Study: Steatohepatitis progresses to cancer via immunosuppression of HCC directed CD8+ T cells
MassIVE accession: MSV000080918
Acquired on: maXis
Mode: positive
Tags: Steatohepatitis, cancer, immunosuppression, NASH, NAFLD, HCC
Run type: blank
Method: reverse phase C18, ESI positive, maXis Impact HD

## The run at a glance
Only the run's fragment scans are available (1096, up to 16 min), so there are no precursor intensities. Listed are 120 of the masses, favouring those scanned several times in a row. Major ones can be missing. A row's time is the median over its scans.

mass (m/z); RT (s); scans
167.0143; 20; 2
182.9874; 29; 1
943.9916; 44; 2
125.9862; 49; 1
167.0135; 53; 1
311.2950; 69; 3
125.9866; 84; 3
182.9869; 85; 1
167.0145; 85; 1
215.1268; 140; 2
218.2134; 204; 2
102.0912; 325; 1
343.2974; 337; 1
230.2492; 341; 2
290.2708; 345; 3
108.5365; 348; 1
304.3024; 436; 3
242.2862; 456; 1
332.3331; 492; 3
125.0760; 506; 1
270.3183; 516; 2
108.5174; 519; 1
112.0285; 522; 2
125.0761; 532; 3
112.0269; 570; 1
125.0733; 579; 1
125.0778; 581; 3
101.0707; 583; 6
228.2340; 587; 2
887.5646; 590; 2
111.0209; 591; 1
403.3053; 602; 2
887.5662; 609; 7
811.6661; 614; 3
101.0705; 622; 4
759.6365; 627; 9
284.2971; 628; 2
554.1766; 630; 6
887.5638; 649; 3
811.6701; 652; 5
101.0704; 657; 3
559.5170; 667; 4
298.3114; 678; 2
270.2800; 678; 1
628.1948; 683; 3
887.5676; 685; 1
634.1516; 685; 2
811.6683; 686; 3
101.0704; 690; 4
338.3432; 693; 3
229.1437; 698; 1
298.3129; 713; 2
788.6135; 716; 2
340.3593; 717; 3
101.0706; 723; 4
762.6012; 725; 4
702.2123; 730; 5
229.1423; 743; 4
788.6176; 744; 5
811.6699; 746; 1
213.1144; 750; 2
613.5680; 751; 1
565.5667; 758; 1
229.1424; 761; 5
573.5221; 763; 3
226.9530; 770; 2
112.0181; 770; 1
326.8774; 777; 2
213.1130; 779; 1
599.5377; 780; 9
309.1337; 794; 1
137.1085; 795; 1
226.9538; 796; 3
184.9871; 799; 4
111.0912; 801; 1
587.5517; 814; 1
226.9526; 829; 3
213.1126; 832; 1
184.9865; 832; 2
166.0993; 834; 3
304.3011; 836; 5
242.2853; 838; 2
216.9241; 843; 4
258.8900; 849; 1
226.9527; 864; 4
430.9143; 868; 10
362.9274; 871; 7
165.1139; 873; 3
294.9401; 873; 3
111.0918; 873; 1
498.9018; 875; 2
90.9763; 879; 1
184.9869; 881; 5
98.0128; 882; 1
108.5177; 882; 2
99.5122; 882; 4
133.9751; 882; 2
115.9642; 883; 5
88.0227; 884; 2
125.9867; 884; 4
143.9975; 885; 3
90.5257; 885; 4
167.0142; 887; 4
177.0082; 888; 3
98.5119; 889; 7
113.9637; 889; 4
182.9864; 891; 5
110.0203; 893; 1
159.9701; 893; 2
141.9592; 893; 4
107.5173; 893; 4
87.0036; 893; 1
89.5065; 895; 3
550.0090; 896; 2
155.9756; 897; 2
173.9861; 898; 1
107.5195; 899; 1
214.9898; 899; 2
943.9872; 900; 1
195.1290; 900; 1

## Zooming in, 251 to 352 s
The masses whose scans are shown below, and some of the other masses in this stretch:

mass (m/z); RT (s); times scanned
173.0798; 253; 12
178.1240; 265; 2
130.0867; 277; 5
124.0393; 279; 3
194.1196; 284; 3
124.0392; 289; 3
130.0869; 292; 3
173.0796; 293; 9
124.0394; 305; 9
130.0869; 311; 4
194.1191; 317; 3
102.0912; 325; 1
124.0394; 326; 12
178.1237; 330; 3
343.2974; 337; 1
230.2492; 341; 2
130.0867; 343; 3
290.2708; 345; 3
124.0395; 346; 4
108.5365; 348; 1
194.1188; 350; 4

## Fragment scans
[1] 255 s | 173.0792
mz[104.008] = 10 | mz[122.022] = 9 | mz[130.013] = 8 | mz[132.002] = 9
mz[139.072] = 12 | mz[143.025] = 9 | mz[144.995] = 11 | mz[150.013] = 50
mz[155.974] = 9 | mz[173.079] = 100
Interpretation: Best ion formula, uncertain: C6H14NaO4+. The call may need more than this one scan.

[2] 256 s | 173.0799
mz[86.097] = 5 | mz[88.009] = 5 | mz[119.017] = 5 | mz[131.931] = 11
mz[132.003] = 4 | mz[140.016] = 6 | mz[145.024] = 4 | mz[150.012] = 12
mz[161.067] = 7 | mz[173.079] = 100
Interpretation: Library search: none. No confident formula.

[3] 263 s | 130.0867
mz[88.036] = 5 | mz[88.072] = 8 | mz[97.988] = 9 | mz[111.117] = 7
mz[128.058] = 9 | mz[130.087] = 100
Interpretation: Best ion formula, uncertain: C6H12NO2+.

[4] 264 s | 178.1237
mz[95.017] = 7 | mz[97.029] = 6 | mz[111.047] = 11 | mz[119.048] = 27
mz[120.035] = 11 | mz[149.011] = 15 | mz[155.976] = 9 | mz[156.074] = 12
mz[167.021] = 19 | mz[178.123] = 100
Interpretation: The ion is C11H16NO+. This scan alone may not settle the call.

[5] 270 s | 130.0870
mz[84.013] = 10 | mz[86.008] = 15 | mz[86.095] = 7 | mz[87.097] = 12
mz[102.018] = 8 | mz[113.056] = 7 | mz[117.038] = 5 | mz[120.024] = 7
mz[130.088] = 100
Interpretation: Best ion formula, uncertain: C6H12NO2+.

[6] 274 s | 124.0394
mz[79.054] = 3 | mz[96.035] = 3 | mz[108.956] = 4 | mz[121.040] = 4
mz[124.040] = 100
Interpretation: Best ion formula, uncertain: C6H6NO2+. This scan alone may not settle the call.

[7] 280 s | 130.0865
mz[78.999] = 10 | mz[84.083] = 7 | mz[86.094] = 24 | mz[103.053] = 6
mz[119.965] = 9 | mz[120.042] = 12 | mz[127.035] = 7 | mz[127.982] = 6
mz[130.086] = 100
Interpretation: The ion is C6H12NO2+.

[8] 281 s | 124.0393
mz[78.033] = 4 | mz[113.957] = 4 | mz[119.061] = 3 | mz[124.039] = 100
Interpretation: Likely formula C6H5NO2 ([M+H]+, ion C6H6NO2+).

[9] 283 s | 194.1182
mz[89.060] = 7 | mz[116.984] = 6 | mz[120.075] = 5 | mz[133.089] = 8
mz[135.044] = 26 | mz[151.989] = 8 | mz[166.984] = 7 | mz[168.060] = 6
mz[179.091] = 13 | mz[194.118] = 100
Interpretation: Best ion formula, uncertain: C11H16NO2+.

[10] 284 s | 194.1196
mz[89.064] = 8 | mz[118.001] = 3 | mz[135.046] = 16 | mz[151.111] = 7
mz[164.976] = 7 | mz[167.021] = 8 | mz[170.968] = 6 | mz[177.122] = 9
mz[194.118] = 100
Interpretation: Best ion formula, uncertain: C11H16NO2+. This scan alone may not settle the call.

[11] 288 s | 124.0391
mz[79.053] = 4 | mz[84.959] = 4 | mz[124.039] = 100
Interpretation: The ion is C6H6NO2+. This scan alone may not settle the call.

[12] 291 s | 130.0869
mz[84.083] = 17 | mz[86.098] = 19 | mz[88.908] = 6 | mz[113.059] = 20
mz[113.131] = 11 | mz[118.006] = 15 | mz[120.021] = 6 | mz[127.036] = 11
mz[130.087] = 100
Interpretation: Best ion formula, uncertain: C6H12NO2+.

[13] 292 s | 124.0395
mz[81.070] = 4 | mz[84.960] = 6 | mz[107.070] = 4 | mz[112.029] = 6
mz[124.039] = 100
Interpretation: The ion is C6H6NO2+. This scan alone may not settle the call.

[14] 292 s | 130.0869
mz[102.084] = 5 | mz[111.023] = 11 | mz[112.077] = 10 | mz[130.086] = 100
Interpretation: Likely formula C6H11NO2 ([M+H]+, ion C6H12NO2+).

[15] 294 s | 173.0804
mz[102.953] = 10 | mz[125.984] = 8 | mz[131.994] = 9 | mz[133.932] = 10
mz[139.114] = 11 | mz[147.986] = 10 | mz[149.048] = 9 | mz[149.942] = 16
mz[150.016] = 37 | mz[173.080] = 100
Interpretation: Best ion formula, uncertain: C8H13O4+. The call may need more than this one scan.

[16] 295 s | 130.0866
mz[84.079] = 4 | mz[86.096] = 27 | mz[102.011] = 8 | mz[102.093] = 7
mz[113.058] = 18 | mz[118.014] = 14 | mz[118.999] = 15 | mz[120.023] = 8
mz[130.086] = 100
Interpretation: The ion is C6H12NO2+.

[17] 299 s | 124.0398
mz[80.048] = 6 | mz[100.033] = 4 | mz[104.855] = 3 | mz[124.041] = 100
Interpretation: The ion is C6H6NO2+. This scan alone may not settle the call.

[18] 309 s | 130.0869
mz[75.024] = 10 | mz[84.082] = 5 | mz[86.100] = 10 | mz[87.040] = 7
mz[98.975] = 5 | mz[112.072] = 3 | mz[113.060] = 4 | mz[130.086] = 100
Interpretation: Best ion formula, uncertain: C6H12NO2+.

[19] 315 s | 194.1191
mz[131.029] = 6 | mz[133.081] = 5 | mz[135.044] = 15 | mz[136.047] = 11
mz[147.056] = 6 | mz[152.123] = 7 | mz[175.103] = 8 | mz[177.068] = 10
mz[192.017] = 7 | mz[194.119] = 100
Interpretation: Best ion formula, uncertain: C11H16NO2+. This scan alone may not settle the call.

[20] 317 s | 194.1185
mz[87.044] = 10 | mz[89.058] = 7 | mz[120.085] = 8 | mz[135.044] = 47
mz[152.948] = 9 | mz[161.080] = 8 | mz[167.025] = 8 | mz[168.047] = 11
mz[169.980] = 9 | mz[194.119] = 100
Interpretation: Best ion formula, uncertain: C11H16NO2+. This scan alone may not settle the call.

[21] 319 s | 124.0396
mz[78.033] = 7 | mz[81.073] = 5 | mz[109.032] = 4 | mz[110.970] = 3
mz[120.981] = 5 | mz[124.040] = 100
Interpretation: Likely formula C6H5NO2 ([M+H]+, ion C6H6NO2+).

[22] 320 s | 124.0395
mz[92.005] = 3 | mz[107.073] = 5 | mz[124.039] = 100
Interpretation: The ion is C6H6NO2+. This scan alone may not settle the call.

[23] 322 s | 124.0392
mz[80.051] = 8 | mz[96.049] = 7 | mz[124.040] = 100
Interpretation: [M+H]+ of C6H5NO2; a weak lead is nicotinic acid, O=C(O)c1cccnc1 or something close to it. (p = 0.53).
Possible structures for C6H5NO2 [M+H]+ (probability):
- nicotinic acid, O=C(O)c1cccnc1, p=38%
- Isonicotinic acid, O=C(O)c1ccncc1, p=10%
- other, p=52%
Peak formulas, by exact mass:
- 80.051: C5H6N+
- 124.040: C6H6NO2+ precursor

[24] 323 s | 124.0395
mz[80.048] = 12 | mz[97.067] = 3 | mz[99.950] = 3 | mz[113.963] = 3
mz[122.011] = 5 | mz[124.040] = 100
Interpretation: Likely formula C6H5NO2 ([M+H]+, ion C6H6NO2+).

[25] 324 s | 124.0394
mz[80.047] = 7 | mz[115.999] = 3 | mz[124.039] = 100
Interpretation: The ion is C6H6NO2+. This scan alone may not settle the call.

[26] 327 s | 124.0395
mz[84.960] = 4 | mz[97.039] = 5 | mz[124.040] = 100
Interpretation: Best ion formula, uncertain: C6H6NO2+. This scan alone may not settle the call.

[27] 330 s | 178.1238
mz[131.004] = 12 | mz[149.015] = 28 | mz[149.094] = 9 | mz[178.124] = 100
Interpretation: Best ion formula, uncertain: C11H16NO+. This scan alone may not settle the call.

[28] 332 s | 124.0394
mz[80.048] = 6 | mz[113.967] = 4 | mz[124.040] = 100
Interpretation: Likely nicotinic acid, O=C(O)c1cccnc1 or a close isomer (C6H5NO2, [M+H]+). (p = 0.70).
Possible structures for C6H5NO2 [M+H]+ (probability):
- nicotinic acid, O=C(O)c1cccnc1, p=40%
- Isonicotinic acid, O=C(O)c1ccncc1, p=8%
- other, p=52%
Peak formulas, by exact mass:
- 80.048: C5H6N+
- 124.040: C6H6NO2+ precursor

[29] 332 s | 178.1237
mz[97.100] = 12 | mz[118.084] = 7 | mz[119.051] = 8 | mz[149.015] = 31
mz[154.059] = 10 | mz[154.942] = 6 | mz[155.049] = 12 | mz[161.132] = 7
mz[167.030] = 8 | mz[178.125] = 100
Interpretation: Best ion formula, uncertain: C11H16NO+. This scan alone may not settle the call.

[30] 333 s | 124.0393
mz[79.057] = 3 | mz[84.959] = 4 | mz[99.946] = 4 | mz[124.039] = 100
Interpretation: The ion is C6H6NO2+. This scan alone may not settle the call.

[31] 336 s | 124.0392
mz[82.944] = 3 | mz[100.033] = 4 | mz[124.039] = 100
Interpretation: The ion is C6H6NO2+. This scan alone may not settle the call.

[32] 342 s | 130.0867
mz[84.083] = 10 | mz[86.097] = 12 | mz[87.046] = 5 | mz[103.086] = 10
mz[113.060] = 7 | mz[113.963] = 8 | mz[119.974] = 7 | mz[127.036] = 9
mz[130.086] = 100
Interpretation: The ion is C6H12NO2+.

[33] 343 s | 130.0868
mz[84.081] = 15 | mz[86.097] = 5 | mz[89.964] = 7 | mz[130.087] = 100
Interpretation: Likely formula C6H11NO2 ([M+H]+, ion C6H12NO2+). (p = 0.97).
Possible structures for C6H11NO2 [M+H]+ (probability):
- Pipecolic acid, O=C(O)C1CCCCN1, p=17%
- cycloleucine, NC1(C(=O)O)CCCC1, p=4%
- other, p=79%
Peak formulas, by exact mass:
- 84.081: C5H10N+
- 86.097: C5H12N+
- 130.087: C6H12NO2+ precursor

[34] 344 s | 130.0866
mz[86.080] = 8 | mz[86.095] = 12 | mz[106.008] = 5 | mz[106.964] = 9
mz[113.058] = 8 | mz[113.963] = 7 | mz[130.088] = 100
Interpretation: Best ion formula, uncertain: C6H12NO2+.

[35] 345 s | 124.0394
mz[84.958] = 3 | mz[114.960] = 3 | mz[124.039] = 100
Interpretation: Best ion formula, uncertain: C6H6NO2+. This scan alone may not settle the call.

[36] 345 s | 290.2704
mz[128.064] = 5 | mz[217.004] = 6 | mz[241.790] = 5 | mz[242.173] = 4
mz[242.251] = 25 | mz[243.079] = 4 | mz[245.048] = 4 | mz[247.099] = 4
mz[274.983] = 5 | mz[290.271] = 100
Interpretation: Best ion formula, uncertain: C16H36NO3+. This scan alone may not settle the call.

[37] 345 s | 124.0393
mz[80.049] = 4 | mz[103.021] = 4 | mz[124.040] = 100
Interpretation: [M+H]+ of C6H5NO2, probably nicotinic acid, O=C(O)c1cccnc1. This scan alone may not settle the call. (p = 0.74).
Possible structures for C6H5NO2 [M+H]+ (probability):
- nicotinic acid, O=C(O)c1cccnc1, p=74%
- other, p=26%
Peak formulas, by exact mass:
- 80.049: C5H6N+
- 124.040: C6H6NO2+ precursor

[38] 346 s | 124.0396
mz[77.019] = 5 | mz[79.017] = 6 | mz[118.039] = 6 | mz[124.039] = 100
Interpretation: Best ion formula, uncertain: C6H6NO2+. This scan alone may not settle the call.

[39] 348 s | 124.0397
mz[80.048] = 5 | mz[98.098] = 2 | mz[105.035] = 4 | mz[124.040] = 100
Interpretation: The ion is C6H6NO2+. This scan alone may not settle the call.

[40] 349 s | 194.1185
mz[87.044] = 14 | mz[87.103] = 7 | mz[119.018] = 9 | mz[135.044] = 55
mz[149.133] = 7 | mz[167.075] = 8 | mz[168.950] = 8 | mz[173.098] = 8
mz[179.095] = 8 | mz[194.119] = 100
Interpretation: Likely formula C11H15NO2 ([M+H]+, ion C11H16NO2+). This scan alone may not settle the call. (p = 0.85).
Peak formulas, by exact mass:
- 87.044: C4H7O2+
- 135.044: C8H7O2+
- 194.119: C11H16NO2+ precursor

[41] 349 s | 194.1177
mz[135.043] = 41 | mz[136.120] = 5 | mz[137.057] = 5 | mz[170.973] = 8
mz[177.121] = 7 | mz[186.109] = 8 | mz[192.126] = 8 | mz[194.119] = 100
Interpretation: Best ion formula, uncertain: C11H16NO2+.

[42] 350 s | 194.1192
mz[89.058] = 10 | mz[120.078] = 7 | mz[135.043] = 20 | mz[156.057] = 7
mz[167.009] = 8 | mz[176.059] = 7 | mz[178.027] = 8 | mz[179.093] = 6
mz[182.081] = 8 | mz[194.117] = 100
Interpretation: Best ion formula, uncertain: C11H16NO2+. This scan alone may not settle the call.

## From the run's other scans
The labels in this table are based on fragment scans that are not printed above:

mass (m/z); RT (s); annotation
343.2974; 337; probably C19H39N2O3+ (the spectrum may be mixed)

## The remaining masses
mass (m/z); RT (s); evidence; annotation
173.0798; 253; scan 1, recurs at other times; tentatively C6H14NaO4+ (perhaps background, or a peak's tail)
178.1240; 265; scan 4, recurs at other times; probably C11H16NO+ (perhaps background, or a peak's tail)
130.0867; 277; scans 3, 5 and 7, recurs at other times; tentatively C6H12NO2+ (perhaps background, or a peak's tail)
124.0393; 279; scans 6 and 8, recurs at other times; probably C6H5NO2 [M+H]+ (perhaps background, or a peak's tail)
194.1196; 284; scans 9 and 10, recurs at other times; tentatively C11H16NO2+ (perhaps background, or a peak's tail)
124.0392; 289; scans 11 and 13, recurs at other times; probably C6H6NO2+ (perhaps background, or a peak's tail)
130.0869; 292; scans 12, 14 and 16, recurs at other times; probably C6H11NO2 [M+H]+ (perhaps background, or a peak's tail)
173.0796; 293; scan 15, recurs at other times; tentatively C8H13O4+ (perhaps background, or a peak's tail)
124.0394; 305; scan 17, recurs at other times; probably C6H6NO2+ (perhaps background, or a peak's tail)
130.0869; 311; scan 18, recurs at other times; tentatively C6H12NO2+ (perhaps background, or a peak's tail)
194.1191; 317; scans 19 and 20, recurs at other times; tentatively C11H16NO2+ (perhaps background, or a peak's tail)
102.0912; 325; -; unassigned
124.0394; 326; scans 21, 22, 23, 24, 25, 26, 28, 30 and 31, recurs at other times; likely nicotinic acid or an isomer, C6H5NO2 [M+H]+ (perhaps background, or a peak's tail)
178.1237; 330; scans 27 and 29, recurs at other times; tentatively C11H16NO+ (perhaps background, or a peak's tail)
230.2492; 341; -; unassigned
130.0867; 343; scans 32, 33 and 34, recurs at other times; probably C6H11NO2 [M+H]+ (perhaps background, or a peak's tail)
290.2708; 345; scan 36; tentatively C16H36NO3+
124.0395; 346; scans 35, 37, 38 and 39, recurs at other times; likely nicotinic acid, C6H5NO2 [M+H]+ (perhaps background, or a peak's tail)
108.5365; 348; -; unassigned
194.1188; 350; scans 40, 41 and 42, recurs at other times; probably C11H15NO2 [M+H]+ (perhaps background, or a peak's tail)